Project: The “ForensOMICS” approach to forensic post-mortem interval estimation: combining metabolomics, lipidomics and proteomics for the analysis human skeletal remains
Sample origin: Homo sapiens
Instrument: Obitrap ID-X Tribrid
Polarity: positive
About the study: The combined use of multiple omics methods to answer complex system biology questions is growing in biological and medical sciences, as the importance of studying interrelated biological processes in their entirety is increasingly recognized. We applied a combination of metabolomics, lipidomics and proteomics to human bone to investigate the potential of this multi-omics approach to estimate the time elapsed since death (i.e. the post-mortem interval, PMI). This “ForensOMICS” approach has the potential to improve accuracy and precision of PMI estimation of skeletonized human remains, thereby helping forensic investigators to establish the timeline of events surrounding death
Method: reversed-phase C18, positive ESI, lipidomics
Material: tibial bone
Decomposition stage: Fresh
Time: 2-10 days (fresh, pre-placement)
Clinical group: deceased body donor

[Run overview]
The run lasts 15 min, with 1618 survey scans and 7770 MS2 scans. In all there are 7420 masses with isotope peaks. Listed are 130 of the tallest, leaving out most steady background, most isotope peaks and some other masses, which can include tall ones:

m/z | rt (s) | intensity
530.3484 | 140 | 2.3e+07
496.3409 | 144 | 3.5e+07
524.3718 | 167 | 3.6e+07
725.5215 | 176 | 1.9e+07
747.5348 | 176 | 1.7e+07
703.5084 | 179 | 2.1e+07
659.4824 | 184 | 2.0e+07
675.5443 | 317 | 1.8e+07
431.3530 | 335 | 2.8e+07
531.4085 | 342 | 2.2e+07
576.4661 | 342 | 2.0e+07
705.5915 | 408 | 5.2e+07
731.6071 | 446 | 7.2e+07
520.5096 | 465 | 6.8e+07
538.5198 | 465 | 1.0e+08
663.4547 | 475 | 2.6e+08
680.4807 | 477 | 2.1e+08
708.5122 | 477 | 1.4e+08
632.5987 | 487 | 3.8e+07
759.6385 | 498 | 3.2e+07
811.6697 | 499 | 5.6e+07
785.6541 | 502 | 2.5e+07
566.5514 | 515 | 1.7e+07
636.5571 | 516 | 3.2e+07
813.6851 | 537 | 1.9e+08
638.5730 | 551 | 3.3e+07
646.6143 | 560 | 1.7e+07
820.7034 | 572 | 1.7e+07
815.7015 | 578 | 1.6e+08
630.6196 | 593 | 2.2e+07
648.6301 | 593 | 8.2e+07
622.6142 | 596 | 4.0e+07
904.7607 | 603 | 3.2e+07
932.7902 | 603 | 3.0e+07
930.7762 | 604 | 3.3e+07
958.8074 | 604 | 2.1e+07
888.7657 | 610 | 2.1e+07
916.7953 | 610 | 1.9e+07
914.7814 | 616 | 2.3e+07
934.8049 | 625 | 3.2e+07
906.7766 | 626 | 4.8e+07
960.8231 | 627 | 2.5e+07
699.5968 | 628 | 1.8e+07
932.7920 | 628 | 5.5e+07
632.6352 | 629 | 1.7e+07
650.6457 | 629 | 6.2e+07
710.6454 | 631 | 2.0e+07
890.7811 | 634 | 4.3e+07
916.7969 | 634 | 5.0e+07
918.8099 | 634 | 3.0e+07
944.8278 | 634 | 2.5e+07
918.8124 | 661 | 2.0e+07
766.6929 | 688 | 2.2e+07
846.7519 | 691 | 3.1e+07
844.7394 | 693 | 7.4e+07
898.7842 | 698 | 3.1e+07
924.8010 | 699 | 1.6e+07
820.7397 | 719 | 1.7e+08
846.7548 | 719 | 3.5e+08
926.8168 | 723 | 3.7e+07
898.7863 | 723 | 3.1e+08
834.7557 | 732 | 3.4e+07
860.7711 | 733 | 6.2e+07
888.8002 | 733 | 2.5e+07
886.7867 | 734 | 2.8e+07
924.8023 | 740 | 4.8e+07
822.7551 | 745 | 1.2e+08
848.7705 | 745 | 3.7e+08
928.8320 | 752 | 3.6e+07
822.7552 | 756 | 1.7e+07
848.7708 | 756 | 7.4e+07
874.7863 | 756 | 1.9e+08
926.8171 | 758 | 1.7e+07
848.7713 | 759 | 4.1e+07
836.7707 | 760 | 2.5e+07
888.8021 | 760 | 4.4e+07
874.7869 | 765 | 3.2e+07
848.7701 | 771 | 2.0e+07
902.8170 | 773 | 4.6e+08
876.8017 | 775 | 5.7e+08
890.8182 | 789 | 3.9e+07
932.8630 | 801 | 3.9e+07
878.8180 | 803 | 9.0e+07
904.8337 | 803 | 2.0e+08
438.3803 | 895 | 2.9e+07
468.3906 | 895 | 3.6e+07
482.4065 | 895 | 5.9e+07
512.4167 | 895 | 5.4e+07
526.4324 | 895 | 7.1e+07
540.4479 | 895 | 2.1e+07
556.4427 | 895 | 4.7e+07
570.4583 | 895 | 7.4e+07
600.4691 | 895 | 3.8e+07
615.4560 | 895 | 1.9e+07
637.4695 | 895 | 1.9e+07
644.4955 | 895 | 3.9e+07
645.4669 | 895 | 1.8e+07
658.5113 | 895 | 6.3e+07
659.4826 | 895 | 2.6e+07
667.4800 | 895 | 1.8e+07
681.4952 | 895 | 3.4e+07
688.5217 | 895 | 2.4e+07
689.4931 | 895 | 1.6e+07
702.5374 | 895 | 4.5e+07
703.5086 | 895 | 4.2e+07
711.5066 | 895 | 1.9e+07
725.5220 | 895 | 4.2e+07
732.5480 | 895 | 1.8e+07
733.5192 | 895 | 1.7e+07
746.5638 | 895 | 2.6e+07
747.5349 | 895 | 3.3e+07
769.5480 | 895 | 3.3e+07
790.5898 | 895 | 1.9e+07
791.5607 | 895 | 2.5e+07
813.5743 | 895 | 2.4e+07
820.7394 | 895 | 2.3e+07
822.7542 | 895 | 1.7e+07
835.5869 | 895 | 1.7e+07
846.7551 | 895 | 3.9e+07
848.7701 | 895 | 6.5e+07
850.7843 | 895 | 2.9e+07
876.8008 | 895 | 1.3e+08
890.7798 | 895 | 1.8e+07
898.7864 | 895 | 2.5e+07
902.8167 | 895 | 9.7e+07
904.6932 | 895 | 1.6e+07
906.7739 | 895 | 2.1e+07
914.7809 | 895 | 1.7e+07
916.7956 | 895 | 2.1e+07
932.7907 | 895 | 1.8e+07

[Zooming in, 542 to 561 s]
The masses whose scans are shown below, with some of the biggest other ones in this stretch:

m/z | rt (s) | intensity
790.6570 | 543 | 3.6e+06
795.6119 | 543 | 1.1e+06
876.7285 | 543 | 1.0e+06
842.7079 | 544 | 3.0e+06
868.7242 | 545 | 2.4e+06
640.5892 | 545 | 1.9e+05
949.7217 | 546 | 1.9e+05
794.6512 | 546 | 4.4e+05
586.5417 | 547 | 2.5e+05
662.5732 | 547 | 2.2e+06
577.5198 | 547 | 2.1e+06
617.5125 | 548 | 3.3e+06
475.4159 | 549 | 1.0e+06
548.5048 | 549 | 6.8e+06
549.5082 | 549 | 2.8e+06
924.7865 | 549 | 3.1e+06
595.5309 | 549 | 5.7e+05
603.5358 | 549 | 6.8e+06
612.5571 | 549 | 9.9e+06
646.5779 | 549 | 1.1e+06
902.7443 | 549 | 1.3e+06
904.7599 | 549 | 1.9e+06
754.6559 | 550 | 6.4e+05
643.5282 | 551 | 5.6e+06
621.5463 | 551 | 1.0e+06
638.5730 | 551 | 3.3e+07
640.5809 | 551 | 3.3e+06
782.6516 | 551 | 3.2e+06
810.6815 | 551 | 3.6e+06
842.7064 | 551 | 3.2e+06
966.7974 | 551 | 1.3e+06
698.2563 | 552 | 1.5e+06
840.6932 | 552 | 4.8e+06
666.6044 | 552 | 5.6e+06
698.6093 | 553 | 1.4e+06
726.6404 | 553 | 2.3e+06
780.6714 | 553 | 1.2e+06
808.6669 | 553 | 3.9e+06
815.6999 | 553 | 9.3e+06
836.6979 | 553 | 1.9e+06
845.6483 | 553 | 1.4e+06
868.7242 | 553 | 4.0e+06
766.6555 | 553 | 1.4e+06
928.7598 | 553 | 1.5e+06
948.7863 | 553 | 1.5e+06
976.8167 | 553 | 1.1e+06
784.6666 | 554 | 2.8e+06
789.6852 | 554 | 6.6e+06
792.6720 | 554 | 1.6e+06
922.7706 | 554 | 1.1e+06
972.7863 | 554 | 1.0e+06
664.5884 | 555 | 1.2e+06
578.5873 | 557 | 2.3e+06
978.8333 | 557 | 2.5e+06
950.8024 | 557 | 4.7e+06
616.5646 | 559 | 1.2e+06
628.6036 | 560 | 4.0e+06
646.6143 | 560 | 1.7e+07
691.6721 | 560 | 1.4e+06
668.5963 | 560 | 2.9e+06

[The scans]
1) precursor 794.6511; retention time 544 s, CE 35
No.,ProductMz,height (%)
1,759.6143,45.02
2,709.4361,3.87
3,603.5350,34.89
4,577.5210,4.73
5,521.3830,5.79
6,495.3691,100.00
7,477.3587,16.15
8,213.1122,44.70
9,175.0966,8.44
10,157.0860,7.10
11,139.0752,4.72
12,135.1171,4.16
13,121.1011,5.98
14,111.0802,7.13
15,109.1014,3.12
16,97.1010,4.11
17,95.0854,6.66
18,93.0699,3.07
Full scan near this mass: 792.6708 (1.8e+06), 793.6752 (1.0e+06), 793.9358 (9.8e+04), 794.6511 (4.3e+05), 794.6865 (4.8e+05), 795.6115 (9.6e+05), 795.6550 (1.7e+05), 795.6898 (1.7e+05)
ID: C47H88NO8+; most likely C47H84O8 as [M+NH4]+. No structure assigned. Confidence 0.99. Class: Glycerolipids.
Peak formulas, by exact mass:
  m/z 759.6143 C47H83O7+
  m/z 603.5350 C39H71O4+
  m/z 577.5210 C37H69O4+
  m/z 521.3830 C31H53O6+
  m/z 495.3691 C29H51O6+
  m/z 477.3587 C29H49O5+
  m/z 213.1122 C11H17O4+
  m/z 175.0966 C8H15O4+
  m/z 157.0860 C8H13O3+
  m/z 139.0752 C8H11O2+
  m/z 135.1171 C10H15+
  m/z 121.1011 C9H13+
  m/z 111.0802 C7H11O+
  m/z 97.1010 C7H13+
  m/z 95.0854 C7H11+

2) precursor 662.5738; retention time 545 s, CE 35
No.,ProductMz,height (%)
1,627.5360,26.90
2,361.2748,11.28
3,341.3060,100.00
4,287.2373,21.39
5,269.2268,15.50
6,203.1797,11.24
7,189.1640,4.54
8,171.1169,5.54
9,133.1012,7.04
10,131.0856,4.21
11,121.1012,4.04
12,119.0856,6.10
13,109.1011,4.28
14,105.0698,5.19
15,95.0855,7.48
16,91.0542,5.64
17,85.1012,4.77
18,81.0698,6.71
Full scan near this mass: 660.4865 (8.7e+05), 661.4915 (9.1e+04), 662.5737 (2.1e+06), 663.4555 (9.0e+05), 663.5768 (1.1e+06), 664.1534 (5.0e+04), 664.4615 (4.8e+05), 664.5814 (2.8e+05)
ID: diacylglycerol; DG 18:0_20:4; C41H72O5; [M+NH4]+.
Peak formulas, by exact mass:
  m/z 627.5360 C41H71O4+
  m/z 361.2748 C23H37O3+
  m/z 341.3060 C21H41O3+
  m/z 287.2373 C20H31O+
  m/z 269.2268 C20H29+
  m/z 203.1797 C15H23+
  m/z 189.1640 C14H21+
  m/z 171.1169 C13H15+
  m/z 131.0856 C10H11+
  m/z 121.1012 C9H13+
  m/z 119.0856 C9H11+
  m/z 109.1011 C8H13+
  m/z 105.0698 C8H9+
  m/z 95.0855 C7H11+
  m/z 91.0542 C7H7+
  m/z 85.1012 C6H13+
  m/z 81.0698 C6H9+

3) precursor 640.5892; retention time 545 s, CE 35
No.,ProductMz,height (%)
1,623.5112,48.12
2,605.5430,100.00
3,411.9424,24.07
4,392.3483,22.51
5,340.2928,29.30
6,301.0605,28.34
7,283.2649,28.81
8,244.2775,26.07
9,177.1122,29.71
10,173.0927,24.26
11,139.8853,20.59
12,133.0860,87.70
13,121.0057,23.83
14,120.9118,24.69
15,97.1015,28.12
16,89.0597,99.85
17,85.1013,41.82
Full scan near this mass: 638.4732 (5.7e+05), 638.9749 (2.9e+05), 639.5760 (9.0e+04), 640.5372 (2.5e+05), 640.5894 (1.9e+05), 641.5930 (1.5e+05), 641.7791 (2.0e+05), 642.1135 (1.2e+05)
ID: Tentative composition C39H78NO5+. This scan alone may not settle the call. The spectrum may be mixed.

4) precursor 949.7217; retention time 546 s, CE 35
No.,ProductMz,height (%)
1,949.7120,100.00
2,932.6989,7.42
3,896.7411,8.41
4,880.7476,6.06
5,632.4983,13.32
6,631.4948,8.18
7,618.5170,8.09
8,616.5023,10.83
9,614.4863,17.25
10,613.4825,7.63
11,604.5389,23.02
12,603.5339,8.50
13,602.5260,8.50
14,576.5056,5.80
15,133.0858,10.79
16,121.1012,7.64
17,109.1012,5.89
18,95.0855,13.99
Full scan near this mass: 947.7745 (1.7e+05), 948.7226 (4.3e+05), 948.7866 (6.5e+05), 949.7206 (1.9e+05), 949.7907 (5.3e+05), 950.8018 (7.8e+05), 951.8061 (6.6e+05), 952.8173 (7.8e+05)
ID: Small ions: 121.1012 C9H13+, 109.1012 C8H13+, 95.0855 C7H11+. The spectrum may be mixed.

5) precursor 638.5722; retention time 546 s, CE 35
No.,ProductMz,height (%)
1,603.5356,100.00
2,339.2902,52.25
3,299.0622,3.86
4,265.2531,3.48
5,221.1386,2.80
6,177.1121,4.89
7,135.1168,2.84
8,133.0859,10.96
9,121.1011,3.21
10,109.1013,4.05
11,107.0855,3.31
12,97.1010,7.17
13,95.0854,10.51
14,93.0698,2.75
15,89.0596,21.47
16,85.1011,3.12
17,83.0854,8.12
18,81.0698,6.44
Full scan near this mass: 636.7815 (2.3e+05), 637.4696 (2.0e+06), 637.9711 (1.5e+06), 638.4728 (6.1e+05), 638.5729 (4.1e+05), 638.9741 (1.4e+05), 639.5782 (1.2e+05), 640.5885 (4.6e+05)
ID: Tentative composition C39H76NO5+.
Peak formulas, by exact mass:
  m/z 603.5356 C39H71O4+
  m/z 339.2902 C21H39O3+
  m/z 109.1013 C8H13+
  m/z 97.1010 C7H13+
  m/z 95.0854 C7H11+
  m/z 83.0854 C6H11+
  m/z 81.0698 C6H9+

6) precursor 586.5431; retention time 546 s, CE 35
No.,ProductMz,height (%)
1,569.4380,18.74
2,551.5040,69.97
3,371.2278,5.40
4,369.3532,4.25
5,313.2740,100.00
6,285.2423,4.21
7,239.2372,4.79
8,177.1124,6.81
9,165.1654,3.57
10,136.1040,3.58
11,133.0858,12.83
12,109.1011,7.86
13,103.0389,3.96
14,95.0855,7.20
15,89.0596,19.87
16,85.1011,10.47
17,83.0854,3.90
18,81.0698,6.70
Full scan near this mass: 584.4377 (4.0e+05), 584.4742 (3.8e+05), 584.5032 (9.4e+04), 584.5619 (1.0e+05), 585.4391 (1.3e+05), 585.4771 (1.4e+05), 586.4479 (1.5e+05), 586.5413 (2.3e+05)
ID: Fragments are those of a diacylglycerol. Mass fits DG 16:0_16:0, C35H68O5, as [M+NH4]+.
Peak formulas, by exact mass:
  m/z 551.5040 C35H67O4+
  m/z 313.2740 C19H37O3+
  m/z 285.2423 C17H33O3+
  m/z 239.2372 C16H31O+
  m/z 109.1011 C8H13+
  m/z 95.0855 C7H11+
  m/z 85.1011 C6H13+
  m/z 81.0698 C6H9+

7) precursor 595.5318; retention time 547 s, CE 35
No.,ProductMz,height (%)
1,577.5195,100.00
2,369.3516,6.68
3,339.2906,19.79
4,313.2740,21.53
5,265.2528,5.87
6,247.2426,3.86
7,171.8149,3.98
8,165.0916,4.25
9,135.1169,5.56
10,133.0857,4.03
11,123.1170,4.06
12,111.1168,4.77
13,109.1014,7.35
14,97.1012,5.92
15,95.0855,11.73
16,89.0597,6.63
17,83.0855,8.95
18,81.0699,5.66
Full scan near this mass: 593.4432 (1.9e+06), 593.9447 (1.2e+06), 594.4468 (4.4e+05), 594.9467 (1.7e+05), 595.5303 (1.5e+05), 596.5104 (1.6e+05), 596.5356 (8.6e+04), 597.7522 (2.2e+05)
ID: C37H71O5+; most likely C37H70O5 as [M+H]+. No structure assigned. Confidence 0.98. Class: Glycerolipids.
Peak formulas, by exact mass:
  m/z 577.5195 C37H69O4+
  m/z 339.2906 C21H39O3+
  m/z 313.2740 C19H37O3+
  m/z 265.2528 C18H33O+
  m/z 165.0916 C10H13O2+
  m/z 135.1169 C10H15+
  m/z 123.1170 C9H15+
  m/z 111.1168 C8H15+
  m/z 109.1014 C8H13+
  m/z 97.1012 C7H13+
  m/z 95.0855 C7H11+
  m/z 83.0855 C6H11+
  m/z 81.0699 C6H9+

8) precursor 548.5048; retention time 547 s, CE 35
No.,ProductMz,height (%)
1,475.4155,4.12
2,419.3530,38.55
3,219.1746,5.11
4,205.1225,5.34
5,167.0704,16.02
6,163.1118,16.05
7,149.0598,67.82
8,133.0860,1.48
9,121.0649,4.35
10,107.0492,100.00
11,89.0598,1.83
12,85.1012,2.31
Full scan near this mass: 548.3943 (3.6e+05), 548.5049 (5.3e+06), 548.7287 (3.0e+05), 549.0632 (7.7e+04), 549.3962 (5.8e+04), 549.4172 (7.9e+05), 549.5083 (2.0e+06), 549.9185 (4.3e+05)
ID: Ion formula C35H66NO3+; adduct and structure open. Confidence 0.99. Class: Fatty Acyls.
Peak formulas, by exact mass:
  m/z 475.4155 C31H55O3+
  m/z 419.3530 C27H47O3+
  m/z 219.1746 C15H23O+
  m/z 205.1225 C13H17O2+
  m/z 167.0704 C9H11O3+
  m/z 163.1118 C11H15O+
  m/z 149.0598 C9H9O2+
  m/z 121.0649 C8H9O+
  m/z 107.0492 C7H7O+

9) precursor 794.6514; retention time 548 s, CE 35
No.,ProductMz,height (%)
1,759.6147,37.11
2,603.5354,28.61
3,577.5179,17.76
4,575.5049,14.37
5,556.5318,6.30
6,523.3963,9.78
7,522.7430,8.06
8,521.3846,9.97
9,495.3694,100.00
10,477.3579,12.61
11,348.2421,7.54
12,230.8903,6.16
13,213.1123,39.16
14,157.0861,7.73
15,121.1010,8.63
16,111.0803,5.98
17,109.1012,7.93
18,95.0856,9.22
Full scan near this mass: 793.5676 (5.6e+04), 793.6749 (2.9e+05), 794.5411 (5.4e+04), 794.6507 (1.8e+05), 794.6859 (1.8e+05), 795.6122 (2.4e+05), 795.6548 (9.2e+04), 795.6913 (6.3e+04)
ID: C47H88NO8+; most likely C47H84O8 as [M+NH4]+. No structure assigned. Confidence 0.95. Class: Glycerolipids.
Peak formulas, by exact mass:
  m/z 759.6147 C47H83O7+
  m/z 603.5354 C39H71O4+
  m/z 577.5179 C37H69O4+
  m/z 575.5049 C37H67O4+
  m/z 556.5318 C34H70NO4+
  m/z 521.3846 C31H53O6+
  m/z 495.3694 C29H51O6+
  m/z 477.3579 C29H49O5+
  m/z 213.1123 C11H17O4+
  m/z 157.0861 C8H13O3+
  m/z 121.1010 C9H13+
  m/z 111.0803 C7H11O+
  m/z 109.1012 C8H13+
  m/z 95.0856 C7H11+

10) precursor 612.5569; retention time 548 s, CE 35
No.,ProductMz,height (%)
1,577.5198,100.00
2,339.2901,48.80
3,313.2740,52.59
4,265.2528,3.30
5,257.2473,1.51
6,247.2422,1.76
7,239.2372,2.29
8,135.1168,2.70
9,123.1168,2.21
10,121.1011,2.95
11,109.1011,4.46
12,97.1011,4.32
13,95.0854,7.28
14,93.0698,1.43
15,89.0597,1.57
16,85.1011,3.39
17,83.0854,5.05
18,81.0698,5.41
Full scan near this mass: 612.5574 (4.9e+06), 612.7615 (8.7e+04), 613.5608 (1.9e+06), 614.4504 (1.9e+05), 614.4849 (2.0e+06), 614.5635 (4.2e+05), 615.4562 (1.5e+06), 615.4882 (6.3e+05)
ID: Appears at about the same time as scan 7, and the two masses fit one molecule, C37H70O5, as [M+H]+ there and [M+NH4]+ here. [M+NH4]+ of DG 16:0_18:1, C37H70O5 (rule-based lipid annotation).
Peak formulas, by exact mass:
  m/z 577.5198 C37H69O4+
  m/z 339.2901 C21H39O3+
  m/z 313.2740 C19H37O3+
  m/z 109.1011 C8H13+
  m/z 97.1011 C7H13+
  m/z 95.0854 C7H11+
  m/z 83.0854 C6H11+
  m/z 81.0698 C6H9+

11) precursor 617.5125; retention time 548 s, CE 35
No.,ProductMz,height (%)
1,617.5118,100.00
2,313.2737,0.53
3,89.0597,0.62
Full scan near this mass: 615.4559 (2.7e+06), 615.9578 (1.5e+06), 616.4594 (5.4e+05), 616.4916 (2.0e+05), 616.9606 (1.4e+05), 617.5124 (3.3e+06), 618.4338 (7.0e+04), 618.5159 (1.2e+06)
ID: Tentative composition C37H70NaO5+.
Peak formulas, by exact mass:
  m/z 617.5118 precursor
  m/z 313.2737 C19H37O3+

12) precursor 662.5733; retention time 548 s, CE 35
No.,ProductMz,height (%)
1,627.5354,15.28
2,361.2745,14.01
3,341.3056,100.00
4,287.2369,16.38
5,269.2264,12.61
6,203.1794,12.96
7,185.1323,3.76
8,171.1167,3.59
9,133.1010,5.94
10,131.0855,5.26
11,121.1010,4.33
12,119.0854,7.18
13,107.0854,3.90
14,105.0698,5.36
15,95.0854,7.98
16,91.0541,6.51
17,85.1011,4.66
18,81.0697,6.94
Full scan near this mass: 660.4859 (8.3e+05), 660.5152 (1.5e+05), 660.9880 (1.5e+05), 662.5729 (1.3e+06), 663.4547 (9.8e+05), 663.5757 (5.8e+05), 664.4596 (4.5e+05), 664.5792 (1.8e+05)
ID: Level 3: DG 18:0_20:4 | C41H72O5 | [M+NH4]+.
Peak formulas, by exact mass:
  m/z 627.5354 C41H71O4+
  m/z 361.2745 C23H37O3+
  m/z 341.3056 C21H41O3+
  m/z 287.2369 C20H31O+
  m/z 269.2264 C20H29+
  m/z 203.1794 C15H23+
  m/z 131.0855 C10H11+
  m/z 121.1010 C9H13+
  m/z 119.0854 C9H11+
  m/z 105.0698 C8H9+
  m/z 95.0854 C7H11+
  m/z 91.0541 C7H7+
  m/z 85.1011 C6H13+
  m/z 81.0697 C6H9+

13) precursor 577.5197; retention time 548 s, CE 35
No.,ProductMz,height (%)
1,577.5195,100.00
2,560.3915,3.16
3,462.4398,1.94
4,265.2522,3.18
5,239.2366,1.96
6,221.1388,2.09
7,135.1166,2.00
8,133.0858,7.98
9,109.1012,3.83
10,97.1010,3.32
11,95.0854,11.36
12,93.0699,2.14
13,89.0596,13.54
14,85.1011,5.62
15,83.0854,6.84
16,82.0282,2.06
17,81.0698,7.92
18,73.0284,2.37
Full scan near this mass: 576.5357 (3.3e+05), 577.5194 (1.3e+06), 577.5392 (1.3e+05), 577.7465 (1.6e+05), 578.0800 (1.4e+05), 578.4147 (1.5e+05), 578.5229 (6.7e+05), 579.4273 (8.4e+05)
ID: C37H69O4+; most likely C37H70O5 as [M+H-H2O]+. No structure assigned. Confidence 0.73. Class: Glycerolipids.
Peak formulas, by exact mass:
  m/z 577.5195 precursor
  m/z 265.2522 C18H33O+
  m/z 239.2366 C16H31O+
  m/z 135.1166 C10H15+
  m/z 109.1012 C8H13+
  m/z 97.1010 C7H13+
  m/z 95.0854 C7H11+
  m/z 93.0699 C7H9+
  m/z 85.1011 C6H13+
  m/z 83.0854 C6H11+
  m/z 81.0698 C6H9+
  m/z 73.0284 C3H5O2+

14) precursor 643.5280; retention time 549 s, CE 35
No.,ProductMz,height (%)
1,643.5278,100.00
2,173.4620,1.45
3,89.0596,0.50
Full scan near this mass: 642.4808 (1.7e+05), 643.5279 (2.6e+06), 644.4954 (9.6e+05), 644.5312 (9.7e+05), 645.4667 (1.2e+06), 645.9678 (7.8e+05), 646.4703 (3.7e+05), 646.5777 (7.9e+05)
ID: Appears at about the same time as scan 5, and together they fit one molecule, C39H72O5, as [M+NH4]+ there and [M+Na]+ here. So this ion is probably C39H72NaO5+.

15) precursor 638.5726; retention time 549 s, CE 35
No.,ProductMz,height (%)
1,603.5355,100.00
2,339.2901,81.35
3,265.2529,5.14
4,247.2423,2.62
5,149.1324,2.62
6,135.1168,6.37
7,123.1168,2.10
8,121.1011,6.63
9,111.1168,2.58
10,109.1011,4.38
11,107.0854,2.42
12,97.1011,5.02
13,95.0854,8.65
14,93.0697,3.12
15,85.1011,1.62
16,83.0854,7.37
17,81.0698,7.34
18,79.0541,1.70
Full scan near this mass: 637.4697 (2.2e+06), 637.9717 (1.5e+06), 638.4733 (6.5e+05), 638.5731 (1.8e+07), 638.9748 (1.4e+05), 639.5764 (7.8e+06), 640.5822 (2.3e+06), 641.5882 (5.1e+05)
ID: [M+NH4]+ of DG 18:1_18:1, C39H72O5 (rule-based lipid annotation).
Peak formulas, by exact mass:
  m/z 603.5355 C39H71O4+
  m/z 339.2901 C21H39O3+
  m/z 265.2529 C18H33O+
  m/z 135.1168 C10H15+
  m/z 121.1011 C9H13+
  m/z 109.1011 C8H13+
  m/z 97.1011 C7H13+
  m/z 95.0854 C7H11+
  m/z 83.0854 C6H11+
  m/z 81.0698 C6H9+

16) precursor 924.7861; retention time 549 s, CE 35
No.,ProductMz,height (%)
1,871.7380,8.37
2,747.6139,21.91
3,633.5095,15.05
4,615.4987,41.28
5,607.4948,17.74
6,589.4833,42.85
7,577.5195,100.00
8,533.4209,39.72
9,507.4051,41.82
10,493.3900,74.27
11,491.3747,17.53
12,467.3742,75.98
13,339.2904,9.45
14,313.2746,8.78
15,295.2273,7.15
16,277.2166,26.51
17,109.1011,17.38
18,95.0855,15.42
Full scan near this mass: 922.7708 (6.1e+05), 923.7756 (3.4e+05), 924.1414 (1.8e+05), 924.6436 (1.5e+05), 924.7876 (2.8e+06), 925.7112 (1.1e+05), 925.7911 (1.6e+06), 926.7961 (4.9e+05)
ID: Tentative composition C55H106NO9+.
Peak formulas, by exact mass:
  m/z 871.7380 C55H99O7+
  m/z 607.4948 C37H67O6+
  m/z 577.5195 C37H69O4+
  m/z 507.4051 C31H55O5+
  m/z 493.3900 C30H53O5+
  m/z 491.3747 C30H51O5+
  m/z 467.3742 C28H51O5+
  m/z 339.2904 C21H39O3+
  m/z 313.2746 C19H37O3+
  m/z 295.2273 C18H31O3+
  m/z 277.2166 C18H29O2+
  m/z 109.1011 C8H13+
  m/z 95.0855 C7H11+

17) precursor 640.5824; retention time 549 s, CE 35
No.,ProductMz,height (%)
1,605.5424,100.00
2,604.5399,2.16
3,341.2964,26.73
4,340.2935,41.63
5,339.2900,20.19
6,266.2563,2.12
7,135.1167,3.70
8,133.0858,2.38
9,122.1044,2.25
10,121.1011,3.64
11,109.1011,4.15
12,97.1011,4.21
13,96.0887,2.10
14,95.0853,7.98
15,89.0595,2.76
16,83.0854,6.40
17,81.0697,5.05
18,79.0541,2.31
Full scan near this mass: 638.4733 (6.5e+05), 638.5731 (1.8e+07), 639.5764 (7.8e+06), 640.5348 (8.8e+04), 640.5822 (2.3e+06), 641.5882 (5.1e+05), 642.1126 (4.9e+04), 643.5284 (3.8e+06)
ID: Small ions: 95.0853 C7H11+, 83.0854 C6H11+, 81.0697 C6H9+.

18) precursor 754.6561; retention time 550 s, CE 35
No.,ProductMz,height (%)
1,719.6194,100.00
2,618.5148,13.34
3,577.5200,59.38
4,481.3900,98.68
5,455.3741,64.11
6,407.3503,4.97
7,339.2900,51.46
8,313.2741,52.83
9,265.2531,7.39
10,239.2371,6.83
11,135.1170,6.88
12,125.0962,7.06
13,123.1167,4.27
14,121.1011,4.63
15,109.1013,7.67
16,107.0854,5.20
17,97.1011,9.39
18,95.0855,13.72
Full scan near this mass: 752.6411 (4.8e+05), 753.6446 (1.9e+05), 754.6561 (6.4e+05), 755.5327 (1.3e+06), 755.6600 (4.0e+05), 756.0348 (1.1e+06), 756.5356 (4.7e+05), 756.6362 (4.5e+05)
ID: Tentative composition C45H88NO7+.
Peak formulas, by exact mass:
  m/z 719.6194 C45H83O6+
  m/z 577.5200 C37H69O4+
  m/z 481.3900 C29H53O5+
  m/z 455.3741 C27H51O5+
  m/z 407.3503 C26H47O3+
  m/z 339.2900 C21H39O3+
  m/z 313.2741 C19H37O3+
  m/z 265.2531 C18H33O+
  m/z 239.2371 C16H31O+
  m/z 135.1170 C10H15+
  m/z 125.0962 C8H13O+
  m/z 123.1167 C9H15+
  m/z 121.1011 C9H13+
  m/z 109.1013 C8H13+
  m/z 107.0854 C8H11+
  m/z 97.1011 C7H13+
  m/z 95.0855 C7H11+

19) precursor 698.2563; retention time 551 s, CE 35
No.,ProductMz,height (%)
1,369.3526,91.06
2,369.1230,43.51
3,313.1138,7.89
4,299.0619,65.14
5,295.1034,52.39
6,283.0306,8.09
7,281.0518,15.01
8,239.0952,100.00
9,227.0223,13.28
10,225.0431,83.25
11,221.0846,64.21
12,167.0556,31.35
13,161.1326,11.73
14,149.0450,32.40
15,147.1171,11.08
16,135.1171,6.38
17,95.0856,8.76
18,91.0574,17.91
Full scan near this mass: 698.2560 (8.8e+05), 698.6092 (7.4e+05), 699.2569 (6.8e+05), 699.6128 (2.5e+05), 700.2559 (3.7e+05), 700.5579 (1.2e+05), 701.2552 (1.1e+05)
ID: Small ions: 161.1326 C12H17+, 147.1171 C11H15+, 135.1171 C10H15+, 95.0856 C7H11+.

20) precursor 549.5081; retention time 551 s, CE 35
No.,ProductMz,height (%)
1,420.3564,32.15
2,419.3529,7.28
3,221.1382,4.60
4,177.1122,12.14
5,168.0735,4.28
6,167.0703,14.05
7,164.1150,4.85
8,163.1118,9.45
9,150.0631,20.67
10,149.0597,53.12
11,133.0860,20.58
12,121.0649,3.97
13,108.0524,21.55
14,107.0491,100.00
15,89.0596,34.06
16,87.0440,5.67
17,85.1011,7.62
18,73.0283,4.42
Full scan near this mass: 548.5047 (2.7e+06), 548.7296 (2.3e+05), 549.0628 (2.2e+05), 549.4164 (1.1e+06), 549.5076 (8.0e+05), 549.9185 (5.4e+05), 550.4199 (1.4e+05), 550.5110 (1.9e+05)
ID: [M+NH4]+ of C35H62O3; probably Irganox 1076, CCCCCCCCCCCCCCCCCCOC(=O)CCc1cc(C(C)(C)C)c(O)c(C(C)(C)C)c1 or a near isomer. Confidence 0.78. Class: Fatty Acyls. What was isolated is the M+1 isotope of that ion. The spectrum may be mixed.

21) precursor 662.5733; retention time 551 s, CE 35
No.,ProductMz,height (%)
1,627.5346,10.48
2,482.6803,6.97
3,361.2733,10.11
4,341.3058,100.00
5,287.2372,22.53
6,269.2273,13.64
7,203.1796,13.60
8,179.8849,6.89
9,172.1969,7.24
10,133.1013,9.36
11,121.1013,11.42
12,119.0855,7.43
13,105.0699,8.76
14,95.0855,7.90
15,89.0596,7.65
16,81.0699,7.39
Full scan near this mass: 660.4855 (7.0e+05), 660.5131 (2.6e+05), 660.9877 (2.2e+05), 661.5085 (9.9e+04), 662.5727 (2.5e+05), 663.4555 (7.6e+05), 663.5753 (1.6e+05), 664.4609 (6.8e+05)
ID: Fragments are those of a diacylglycerol. Mass fits DG 18:0_20:4, C41H72O5, as [M+NH4]+.
Peak formulas, by exact mass:
  m/z 627.5346 C41H71O4+
  m/z 361.2733 C23H37O3+
  m/z 341.3058 C21H41O3+
  m/z 287.2372 C20H31O+
  m/z 269.2273 C20H29+
  m/z 203.1796 C15H23+
  m/z 121.1013 C9H13+
  m/z 119.0855 C9H11+
  m/z 105.0699 C8H9+
  m/z 95.0855 C7H11+
  m/z 81.0699 C6H9+

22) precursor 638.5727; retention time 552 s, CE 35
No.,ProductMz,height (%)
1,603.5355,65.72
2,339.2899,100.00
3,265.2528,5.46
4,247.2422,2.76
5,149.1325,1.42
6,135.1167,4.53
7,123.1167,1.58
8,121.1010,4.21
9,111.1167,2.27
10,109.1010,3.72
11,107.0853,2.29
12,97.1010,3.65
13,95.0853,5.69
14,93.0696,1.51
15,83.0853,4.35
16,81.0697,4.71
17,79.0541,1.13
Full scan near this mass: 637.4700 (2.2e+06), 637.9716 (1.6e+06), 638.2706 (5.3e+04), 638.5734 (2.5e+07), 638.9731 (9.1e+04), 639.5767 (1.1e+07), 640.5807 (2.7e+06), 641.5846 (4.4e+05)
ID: Lipid: DG 18:1_18:1 (C39H72O5, [M+NH4]+).
Peak formulas, by exact mass:
  m/z 603.5355 C39H71O4+
  m/z 339.2899 C21H39O3+
  m/z 265.2528 C18H33O+
  m/z 135.1167 C10H15+
  m/z 121.1010 C9H13+
  m/z 95.0853 C7H11+
  m/z 83.0853 C6H11+
  m/z 81.0697 C6H9+

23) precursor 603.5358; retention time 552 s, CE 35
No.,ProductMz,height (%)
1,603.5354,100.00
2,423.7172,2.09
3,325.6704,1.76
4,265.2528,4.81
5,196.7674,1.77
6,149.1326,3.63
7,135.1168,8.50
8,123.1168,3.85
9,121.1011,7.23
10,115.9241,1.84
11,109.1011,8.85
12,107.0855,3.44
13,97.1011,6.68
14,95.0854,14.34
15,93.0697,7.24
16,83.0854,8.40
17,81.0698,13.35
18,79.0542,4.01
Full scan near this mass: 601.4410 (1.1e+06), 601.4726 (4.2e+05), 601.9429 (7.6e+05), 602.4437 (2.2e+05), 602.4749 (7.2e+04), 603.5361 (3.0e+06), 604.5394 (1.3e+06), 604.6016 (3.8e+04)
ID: Ion formula C39H71O4+; adduct and structure open. Confidence 0.96.
Peak formulas, by exact mass:
  m/z 603.5354 precursor
  m/z 265.2528 C18H33O+
  m/z 149.1326 C11H17+
  m/z 135.1168 C10H15+
  m/z 123.1168 C9H15+
  m/z 121.1011 C9H13+
  m/z 109.1011 C8H13+
  m/z 107.0855 C8H11+
  m/z 97.1011 C7H13+
  m/z 95.0854 C7H11+
  m/z 93.0697 C7H9+
  m/z 83.0854 C6H11+
  m/z 81.0698 C6H9+
  m/z 79.0542 C6H7+

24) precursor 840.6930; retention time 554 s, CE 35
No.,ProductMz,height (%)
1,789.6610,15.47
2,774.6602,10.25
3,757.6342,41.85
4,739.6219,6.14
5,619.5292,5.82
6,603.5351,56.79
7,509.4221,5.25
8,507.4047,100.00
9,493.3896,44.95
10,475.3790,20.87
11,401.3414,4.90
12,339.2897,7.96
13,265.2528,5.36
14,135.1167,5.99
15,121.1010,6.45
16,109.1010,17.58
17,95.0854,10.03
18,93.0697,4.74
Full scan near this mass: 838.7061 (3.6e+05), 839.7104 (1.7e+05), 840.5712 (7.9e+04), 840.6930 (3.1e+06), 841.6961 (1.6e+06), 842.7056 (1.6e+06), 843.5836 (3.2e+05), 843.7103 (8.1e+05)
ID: Small ions: 135.1167 C10H15+, 121.1010 C9H13+, 109.1010 C8H13+, 95.0854 C7H11+.

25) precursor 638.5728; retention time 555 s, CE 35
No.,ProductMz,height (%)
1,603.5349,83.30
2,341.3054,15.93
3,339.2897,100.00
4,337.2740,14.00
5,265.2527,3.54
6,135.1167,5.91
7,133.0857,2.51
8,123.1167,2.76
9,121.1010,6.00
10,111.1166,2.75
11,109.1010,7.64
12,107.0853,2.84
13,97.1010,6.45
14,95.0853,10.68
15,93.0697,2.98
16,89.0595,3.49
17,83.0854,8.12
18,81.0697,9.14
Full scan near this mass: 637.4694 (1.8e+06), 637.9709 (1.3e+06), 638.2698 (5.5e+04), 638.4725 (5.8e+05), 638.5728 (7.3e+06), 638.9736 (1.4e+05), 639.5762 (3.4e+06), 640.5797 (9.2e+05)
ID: Level 3: DG 18:1_18:1 | C39H72O5 | [M+NH4]+. Double-bond positions are not determined.
Peak formulas, by exact mass:
  m/z 603.5349 C39H71O4+
  m/z 341.3054 C21H41O3+
  m/z 339.2897 C21H39O3+
  m/z 337.2740 C21H37O3+
  m/z 135.1167 C10H15+
  m/z 121.1010 C9H13+
  m/z 109.1010 C8H13+
  m/z 97.1010 C7H13+
  m/z 95.0853 C7H11+
  m/z 83.0854 C6H11+
  m/z 81.0697 C6H9+

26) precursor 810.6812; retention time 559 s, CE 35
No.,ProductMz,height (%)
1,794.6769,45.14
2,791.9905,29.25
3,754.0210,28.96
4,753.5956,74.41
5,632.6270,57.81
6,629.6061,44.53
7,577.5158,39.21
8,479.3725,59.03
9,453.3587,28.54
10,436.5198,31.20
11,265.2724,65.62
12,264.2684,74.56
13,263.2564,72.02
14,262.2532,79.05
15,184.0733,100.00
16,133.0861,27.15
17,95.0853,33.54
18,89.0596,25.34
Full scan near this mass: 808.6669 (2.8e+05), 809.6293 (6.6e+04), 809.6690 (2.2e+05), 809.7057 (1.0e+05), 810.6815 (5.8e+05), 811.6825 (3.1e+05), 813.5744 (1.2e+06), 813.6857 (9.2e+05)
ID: hexosylceramide; HexCer 42:2;O2; C48H91NO8; [M+H]+.
Peak formulas, by exact mass:
  m/z 632.6270 C46H80+•
  m/z 629.6061 C39H81O5+
  m/z 479.3725 C29H51O5+
  m/z 453.3587 C27H49O5+
  m/z 264.2684 C18H34N+
  m/z 262.2532 C18H32N+
  m/z 95.0853 C7H11+

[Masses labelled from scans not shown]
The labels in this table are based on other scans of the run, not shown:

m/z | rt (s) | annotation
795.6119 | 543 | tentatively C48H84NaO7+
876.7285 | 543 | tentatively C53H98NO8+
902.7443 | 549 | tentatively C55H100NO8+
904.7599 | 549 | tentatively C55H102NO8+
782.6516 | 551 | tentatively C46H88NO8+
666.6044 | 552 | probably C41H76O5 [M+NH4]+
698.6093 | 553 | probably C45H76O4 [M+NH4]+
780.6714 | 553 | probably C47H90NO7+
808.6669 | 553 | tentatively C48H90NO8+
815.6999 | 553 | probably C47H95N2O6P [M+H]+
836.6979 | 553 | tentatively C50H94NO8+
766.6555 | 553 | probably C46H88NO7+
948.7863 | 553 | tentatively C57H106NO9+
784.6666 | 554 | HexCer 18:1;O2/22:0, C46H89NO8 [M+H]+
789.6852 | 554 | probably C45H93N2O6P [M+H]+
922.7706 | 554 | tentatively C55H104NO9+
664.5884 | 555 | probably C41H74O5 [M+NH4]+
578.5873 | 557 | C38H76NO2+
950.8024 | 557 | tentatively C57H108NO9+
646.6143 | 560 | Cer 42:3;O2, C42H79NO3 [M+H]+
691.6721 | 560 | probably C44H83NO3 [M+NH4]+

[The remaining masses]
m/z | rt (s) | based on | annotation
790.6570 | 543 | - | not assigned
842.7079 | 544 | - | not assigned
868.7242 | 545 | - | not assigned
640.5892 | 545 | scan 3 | tentatively C39H78NO5+ (the spectrum may be mixed)
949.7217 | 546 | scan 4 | not assigned
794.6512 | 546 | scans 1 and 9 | probably C47H84O8 [M+NH4]+
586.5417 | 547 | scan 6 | DG 16:0_16:0, C35H68O5 [M+NH4]+
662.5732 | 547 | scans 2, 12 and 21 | DG 18:0_20:4, C41H72O5 [M+NH4]+
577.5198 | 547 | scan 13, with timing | C37H69O4+, probably an in-source fragment of the molecule that gives 924.7865 (tentatively C55H106NO9+)
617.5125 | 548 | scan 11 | tentatively C37H70NaO5+
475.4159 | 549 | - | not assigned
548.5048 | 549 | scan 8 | C35H66NO3+
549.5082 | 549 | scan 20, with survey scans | probably an isotope peak of 548.5048
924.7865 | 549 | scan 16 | tentatively C55H106NO9+
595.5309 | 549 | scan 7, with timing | probably [M+H]+ of the molecule that gives 612.5571 (DG 16:0_18:1)
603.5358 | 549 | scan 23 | C39H71O4+
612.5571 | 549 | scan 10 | DG 16:0_18:1, C37H70O5 [M+NH4]+
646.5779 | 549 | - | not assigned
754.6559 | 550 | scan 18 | tentatively C45H88NO7+
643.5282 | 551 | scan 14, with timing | probably [M+Na]+ of the molecule that gives 638.5730 (DG 18:1_18:1)
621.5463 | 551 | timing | probably [M+H]+ of the molecule that gives 638.5730 (DG 18:1_18:1)
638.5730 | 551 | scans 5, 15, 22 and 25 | DG 18:1_18:1, C39H72O5 [M+NH4]+
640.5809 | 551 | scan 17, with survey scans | probably an isotope peak of 638.5730
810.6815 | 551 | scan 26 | HexCer 42:2;O2, C48H91NO8 [M+H]+
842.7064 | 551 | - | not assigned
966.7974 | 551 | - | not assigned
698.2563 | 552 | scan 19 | not assigned
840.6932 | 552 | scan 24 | not assigned
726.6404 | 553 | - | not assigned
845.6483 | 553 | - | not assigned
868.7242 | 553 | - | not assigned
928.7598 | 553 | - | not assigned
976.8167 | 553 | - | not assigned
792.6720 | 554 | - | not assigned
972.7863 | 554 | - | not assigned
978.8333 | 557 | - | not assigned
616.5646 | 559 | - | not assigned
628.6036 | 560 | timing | probably [M+H-H2O]+ of the molecule that gives 646.6143 (Cer 42:3;O2)
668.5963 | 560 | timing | probably [M+Na]+ of the molecule that gives 646.6143 (Cer 42:3;O2)

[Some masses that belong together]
- At 549 s, 2 masses probably come from one molecule, DG 16:0_18:1 (C37H70O5): 612.5571 [M+NH4]+ and 595.5309 [M+H]+.
- At 551 s, 3 masses probably come from one molecule, DG 18:1_18:1 (C39H72O5): 638.5730 [M+NH4]+, 621.5463 [M+H]+ and 643.5282 [M+Na]+.
- At 560 s, 3 masses probably come from one molecule, Cer 42:3;O2 (C42H79NO3): 646.6143 [M+H]+, 668.5963 [M+Na]+ and 628.6036 [M+H-H2O]+.